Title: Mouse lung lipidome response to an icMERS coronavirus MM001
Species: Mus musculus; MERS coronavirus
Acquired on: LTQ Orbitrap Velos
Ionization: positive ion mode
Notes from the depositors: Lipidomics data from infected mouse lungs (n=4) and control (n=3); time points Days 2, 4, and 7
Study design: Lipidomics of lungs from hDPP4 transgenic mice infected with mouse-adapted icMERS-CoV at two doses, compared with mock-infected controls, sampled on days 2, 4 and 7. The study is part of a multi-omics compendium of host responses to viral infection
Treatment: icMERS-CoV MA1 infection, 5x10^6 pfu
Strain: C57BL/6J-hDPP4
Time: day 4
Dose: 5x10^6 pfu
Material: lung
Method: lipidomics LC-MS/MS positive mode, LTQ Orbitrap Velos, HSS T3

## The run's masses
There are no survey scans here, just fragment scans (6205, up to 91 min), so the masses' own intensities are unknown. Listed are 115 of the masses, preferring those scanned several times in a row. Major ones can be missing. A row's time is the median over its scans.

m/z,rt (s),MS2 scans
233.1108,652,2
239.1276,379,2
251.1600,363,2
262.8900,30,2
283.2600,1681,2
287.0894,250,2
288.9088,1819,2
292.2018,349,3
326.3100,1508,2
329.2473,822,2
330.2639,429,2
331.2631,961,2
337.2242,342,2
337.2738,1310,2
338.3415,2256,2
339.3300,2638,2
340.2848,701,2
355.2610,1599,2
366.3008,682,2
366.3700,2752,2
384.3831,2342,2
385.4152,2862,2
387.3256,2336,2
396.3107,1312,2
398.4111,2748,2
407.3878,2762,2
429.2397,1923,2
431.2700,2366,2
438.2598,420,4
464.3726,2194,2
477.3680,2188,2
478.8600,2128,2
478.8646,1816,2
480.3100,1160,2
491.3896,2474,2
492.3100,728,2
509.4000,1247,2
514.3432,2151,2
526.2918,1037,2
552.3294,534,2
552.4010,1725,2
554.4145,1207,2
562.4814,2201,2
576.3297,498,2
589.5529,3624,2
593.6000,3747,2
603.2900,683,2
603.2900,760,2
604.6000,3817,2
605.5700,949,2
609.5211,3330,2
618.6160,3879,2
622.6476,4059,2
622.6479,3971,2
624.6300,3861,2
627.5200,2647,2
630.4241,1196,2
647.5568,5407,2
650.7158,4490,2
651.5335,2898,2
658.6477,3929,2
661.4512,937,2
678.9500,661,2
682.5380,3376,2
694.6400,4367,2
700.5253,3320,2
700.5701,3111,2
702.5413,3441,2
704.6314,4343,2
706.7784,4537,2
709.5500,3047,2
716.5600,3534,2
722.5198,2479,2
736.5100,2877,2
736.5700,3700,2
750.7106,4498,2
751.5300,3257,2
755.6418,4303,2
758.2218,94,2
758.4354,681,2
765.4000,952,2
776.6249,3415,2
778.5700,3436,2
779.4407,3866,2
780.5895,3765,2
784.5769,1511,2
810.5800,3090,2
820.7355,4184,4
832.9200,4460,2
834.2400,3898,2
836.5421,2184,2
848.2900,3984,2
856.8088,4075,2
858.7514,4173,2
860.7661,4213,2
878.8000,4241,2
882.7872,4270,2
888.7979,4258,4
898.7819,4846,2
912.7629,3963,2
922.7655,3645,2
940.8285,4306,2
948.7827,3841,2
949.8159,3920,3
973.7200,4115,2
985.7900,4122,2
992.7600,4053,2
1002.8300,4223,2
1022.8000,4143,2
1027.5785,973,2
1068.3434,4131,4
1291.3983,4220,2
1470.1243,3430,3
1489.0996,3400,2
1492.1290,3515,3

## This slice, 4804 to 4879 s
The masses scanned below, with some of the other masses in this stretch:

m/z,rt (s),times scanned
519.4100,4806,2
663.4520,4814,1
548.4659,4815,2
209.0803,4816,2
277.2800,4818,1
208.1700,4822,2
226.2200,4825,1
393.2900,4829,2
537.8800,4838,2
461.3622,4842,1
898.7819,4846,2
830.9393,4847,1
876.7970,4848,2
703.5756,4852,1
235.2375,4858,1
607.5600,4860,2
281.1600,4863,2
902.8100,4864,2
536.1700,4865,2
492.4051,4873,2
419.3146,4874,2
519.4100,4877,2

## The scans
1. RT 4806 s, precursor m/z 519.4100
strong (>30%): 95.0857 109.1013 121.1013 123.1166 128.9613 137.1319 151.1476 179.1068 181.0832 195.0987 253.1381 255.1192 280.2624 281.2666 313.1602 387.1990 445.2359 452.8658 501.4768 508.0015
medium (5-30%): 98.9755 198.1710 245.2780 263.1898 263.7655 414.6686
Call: Fragments with one fitting formula: 151.1476 C11H19+, 137.1319 C10H17+, 123.1166 C9H15+, 121.1013 C9H13+, 109.1013 C8H13+, 95.0857 C7H11+. No formula scored well. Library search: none.

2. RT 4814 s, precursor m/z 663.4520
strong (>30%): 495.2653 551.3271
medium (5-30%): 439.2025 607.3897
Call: [M+H]+ of C42H63O4P, probably Tris(2,4-di-tert-butylphenyl)phosphate, CC(C)(C)c1ccc(OP(=O)(Oc2ccc(C(C)(C)C)cc2C(C)(C)C)Oc2ccc(C(C)(C)C)cc2C(C)(C)C)c(C(C)(C)C)c1.
Peak assignments:
- 439.2025 C26H32O4P+
- 495.2653 C30H40O4P+
- 551.3271 C34H48O4P+
- 607.3897 C38H56O4P+
Ranked candidates for C42H63O4P [M+H]+:
- Tris(2,4-di-tert-butylphenyl)phosphate, CC(C)(C)c1ccc(OP(=O)(Oc2ccc(C(C)(C)C)cc2C(C)(C)C)Oc2ccc(C(C)(C)C)cc2C(C)(C)C)c(C(C)(C)C)c1, p=0.80
- tris(3,5-ditert-butylphenyl) phosphate, CC(C)(C)c1cc(OP(=O)(Oc2cc(C(C)(C)C)cc(C(C)(C)C)c2)Oc2cc(C(C)(C)C)cc(C(C)(C)C)c2)cc(C(C)(C)C)c1, p=0.04
- something else, p=0.16

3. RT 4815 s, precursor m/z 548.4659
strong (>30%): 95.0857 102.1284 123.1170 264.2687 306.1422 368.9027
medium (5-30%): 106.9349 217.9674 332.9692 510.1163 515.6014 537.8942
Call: Ion formula probably C34H62NO4+.

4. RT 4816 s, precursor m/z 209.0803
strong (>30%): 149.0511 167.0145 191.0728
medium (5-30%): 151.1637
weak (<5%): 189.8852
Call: C11H13O4+; most likely C11H12O4 as [M+H]+. No structure assigned.

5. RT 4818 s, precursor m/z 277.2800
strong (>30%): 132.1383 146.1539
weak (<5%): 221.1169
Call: No formula scored well. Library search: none.

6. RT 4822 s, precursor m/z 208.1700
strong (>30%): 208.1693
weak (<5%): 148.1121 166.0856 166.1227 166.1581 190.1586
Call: C13H22NO+ fits the precursor's mass; [M+H]+ of C13H21NO. Structure not assigned.
Peak assignments:
- 148.1121 C10H14N+
- 166.1227 C10H16NO+
- 166.1581 C11H20N+
- 190.1586 C13H20N+
- 208.1693 precursor

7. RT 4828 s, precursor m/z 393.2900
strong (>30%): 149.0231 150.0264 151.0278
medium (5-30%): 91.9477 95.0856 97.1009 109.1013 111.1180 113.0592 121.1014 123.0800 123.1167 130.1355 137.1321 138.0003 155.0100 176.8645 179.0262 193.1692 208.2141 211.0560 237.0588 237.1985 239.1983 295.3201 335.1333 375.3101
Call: Fragments with one fitting formula: 137.1321 C10H17+, 123.1167 C9H15+, 121.1014 C9H13+, 111.1180 C8H15+, 109.1013 C8H13+, 97.1009 C7H13+, 95.0856 C7H11+. No formula scored well. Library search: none.

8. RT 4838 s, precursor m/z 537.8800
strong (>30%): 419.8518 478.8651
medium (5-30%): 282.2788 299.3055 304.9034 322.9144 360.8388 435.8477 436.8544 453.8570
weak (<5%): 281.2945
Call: Likely inorganic or metal-containing ion.

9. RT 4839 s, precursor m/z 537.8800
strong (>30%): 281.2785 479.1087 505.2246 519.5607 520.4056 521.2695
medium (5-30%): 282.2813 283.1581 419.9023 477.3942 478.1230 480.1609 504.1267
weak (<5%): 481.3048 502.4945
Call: Likely inorganic or metal-containing ion. A better scan would help confirm this.

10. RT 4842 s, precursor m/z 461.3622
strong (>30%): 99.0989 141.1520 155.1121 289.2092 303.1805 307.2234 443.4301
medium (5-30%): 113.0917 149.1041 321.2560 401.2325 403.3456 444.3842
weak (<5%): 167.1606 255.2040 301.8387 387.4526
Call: Ion formula probably C29H49O4+. Much of the strong signal is not assigned to this ion.

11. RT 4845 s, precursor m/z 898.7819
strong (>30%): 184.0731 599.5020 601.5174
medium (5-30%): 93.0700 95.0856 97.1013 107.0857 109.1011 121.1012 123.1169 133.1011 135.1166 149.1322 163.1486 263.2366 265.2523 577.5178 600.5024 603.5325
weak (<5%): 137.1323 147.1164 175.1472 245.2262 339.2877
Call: triacylglycerol; TG 54:5; C57H100O6; [M+NH4]+.
Peak assignments:
- 93.0700 C7H9+
- 95.0856 C7H11+
- 97.1013 C7H13+
- 107.0857 C8H11+
- 109.1011 C8H13+
- 121.1012 C9H13+
- 123.1169 C9H15+
- 133.1011 C10H13+
- 135.1166 C10H15+
- 137.1323 C10H17+
- 147.1164 C11H15+
- 149.1322 C11H17+
- 163.1486 C12H19+
- 175.1472 C13H19+
- 245.2262 C18H29+
- 263.2366 C18H31O+
- 265.2523 C18H33O+
- 339.2877 C21H39O3+
- 577.5178 C37H69O4+
- 599.5020 C39H67O4+
- 601.5174 C39H69O4+
- 603.5325 C39H71O4+

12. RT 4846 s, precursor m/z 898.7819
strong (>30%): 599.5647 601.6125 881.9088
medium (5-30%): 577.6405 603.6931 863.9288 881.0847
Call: Composition C57H104NO6+; not identified further. A better scan would help confirm this. Much of the strong signal is not assigned to this ion.

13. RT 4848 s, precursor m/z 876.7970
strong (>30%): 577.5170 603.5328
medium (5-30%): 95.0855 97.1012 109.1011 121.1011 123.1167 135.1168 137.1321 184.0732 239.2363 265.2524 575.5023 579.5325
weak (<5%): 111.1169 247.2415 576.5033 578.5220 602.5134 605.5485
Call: triacylglycerol; TG 52:2; C55H102O6; [M+NH4]+.
Peak assignments:
- 95.0855 C7H11+
- 97.1012 C7H13+
- 109.1011 C8H13+
- 111.1169 C8H15+
- 121.1011 C9H13+
- 123.1167 C9H15+
- 135.1168 C10H15+
- 137.1321 C10H17+
- 239.2363 C16H31O+
- 247.2415 C18H31+
- 265.2524 C18H33O+
- 575.5023 C37H67O4+
- 577.5170 C37H69O4+
- 579.5325 C37H71O4+
- 603.5328 C39H71O4+
- 605.5485 C39H73O4+

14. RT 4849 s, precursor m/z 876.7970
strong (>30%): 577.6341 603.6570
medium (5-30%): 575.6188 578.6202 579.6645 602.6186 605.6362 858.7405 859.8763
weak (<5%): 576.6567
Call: Composition C55H106NO6+; not identified further. A better scan would help confirm this.

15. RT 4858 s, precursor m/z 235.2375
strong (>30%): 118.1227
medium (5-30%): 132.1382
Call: Composition C12H31N2O2+; not identified further.
Peak assignments:
- 118.1227 C6H16NO+
- 132.1382 C7H18NO+

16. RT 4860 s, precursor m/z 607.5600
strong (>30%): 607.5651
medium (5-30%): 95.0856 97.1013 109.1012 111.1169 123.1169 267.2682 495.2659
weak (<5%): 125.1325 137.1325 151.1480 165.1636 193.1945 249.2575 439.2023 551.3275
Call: Fragments with one fitting formula: 165.1636 C12H21+, 151.1480 C11H19+, 137.1325 C10H17+, 125.1325 C9H17+, 123.1169 C9H15+, 111.1169 C8H15+, 109.1012 C8H13+, 97.1013 C7H13+, 95.0856 C7H11+. Candidate ion formulas, none certain: C39H75O4+ 0.29. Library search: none.

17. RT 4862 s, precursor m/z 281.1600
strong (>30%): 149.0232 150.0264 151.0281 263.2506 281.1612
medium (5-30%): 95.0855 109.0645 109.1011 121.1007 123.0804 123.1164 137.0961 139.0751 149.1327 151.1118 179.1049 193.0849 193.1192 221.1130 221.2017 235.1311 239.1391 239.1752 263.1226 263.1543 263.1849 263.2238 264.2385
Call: Fragments with one fitting formula: 123.1164 C9H15+, 121.1007 C9H13+. No formula scored well. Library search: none.

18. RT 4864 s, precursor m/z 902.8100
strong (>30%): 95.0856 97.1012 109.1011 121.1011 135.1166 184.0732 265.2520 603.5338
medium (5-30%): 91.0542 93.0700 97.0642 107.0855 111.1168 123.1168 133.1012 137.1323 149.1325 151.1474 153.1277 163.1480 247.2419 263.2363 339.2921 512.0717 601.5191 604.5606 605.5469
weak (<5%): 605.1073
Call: triacylglycerol; TG 54:3; C57H104O6; [M+NH4]+.
Peak assignments:
- 91.0542 C7H7+
- 93.0700 C7H9+
- 95.0856 C7H11+
- 97.0642 C6H9O+
- 97.1012 C7H13+
- 107.0855 C8H11+
- 109.1011 C8H13+
- 111.1168 C8H15+
- 121.1011 C9H13+
- 123.1168 C9H15+
- 133.1012 C10H13+
- 135.1166 C10H15+
- 137.1323 C10H17+
- 149.1325 C11H17+
- 151.1474 C11H19+
- 153.1277 C10H17O+
- 163.1480 C12H19+
- 247.2419 C18H31+
- 263.2363 C18H31O+
- 265.2520 C18H33O+
- 601.5191 C39H69O4+
- 603.5338 C39H71O4+
- 605.5469 C39H73O4+

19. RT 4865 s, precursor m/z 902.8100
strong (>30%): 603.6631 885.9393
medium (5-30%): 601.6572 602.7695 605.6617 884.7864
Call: Composition C57H108NO6+; not identified further. A better scan would help confirm this.
Peak assignments:
- 605.6617 C42H85O+

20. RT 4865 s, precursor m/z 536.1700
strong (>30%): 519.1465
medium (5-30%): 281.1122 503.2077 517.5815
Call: Likely siloxane background ion. A better scan would help confirm this.

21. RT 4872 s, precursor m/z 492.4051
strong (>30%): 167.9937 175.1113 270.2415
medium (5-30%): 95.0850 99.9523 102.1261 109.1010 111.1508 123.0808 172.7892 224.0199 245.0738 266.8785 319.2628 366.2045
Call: Fragments with one fitting formula: 109.1010 C8H13+, 95.0850 C7H11+. No formula scored well. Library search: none.

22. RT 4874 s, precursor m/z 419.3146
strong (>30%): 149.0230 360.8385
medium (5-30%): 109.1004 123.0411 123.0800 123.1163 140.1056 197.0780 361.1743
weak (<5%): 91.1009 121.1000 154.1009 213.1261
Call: C26H43O4+; most likely C26H42O4 as [M+H]+. No structure assigned.
Peak assignments:
- 109.1004 C8H13+
- 121.1000 C9H13+
- 123.0800 C8H11O+
- 123.1163 C9H15+
- 149.0230 C8H5O3+
- 213.1261 C15H17O+

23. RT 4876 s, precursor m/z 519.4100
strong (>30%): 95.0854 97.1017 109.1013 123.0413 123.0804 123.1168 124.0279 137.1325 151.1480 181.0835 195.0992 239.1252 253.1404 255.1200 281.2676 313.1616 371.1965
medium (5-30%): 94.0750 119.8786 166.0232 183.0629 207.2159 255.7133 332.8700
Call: Fragments with one fitting formula: 151.1480 C11H19+, 137.1325 C10H17+, 123.1168 C9H15+, 109.1013 C8H13+, 97.1017 C7H13+, 95.0854 C7H11+. No formula scored well. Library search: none.

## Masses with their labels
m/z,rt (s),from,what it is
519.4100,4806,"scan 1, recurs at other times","not assigned (perhaps background, or a peak's tail)"
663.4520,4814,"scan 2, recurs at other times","likely Tris(2,4-di-tert-butylphenyl)phosphate, C42H63O4P [M+H]+, usually a lab contaminant (perhaps background, or a peak's tail)"
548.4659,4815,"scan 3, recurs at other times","tentatively C34H62NO4+ (perhaps background, or a peak's tail)"
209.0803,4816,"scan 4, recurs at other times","probably C11H12O4 [M+H]+ (perhaps background, or a peak's tail)"
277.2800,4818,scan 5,not assigned
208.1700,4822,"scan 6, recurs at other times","probably C13H21NO [M+H]+ (perhaps background, or a peak's tail)"
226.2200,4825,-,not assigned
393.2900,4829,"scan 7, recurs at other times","not assigned (perhaps background, or a peak's tail)"
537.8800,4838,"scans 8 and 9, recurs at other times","probably an inorganic or metal-containing ion (perhaps background, or a peak's tail)"
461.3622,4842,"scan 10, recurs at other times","tentatively C29H49O4+ (the spectrum may be mixed) (perhaps background, or a peak's tail)"
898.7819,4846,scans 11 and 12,"TG 54:5, C57H100O6 [M+NH4]+"
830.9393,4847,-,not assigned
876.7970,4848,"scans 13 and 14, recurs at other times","TG 52:2, C55H102O6 [M+NH4]+ (perhaps background, or a peak's tail)"
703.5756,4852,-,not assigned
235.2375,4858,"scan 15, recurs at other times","C12H31N2O2+ (perhaps background, or a peak's tail)"
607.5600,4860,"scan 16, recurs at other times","not assigned (perhaps background, or a peak's tail)"
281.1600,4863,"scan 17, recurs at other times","not assigned (perhaps background, or a peak's tail)"
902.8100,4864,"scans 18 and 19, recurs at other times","TG 54:3, C57H104O6 [M+NH4]+ (perhaps background, or a peak's tail)"
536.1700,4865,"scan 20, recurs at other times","probably a siloxane background ion (perhaps background, or a peak's tail)"
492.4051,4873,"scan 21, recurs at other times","not assigned (perhaps background, or a peak's tail)"
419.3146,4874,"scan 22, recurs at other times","probably C26H42O4 [M+H]+ (perhaps background, or a peak's tail)"
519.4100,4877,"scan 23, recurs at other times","not assigned (perhaps background, or a peak's tail)"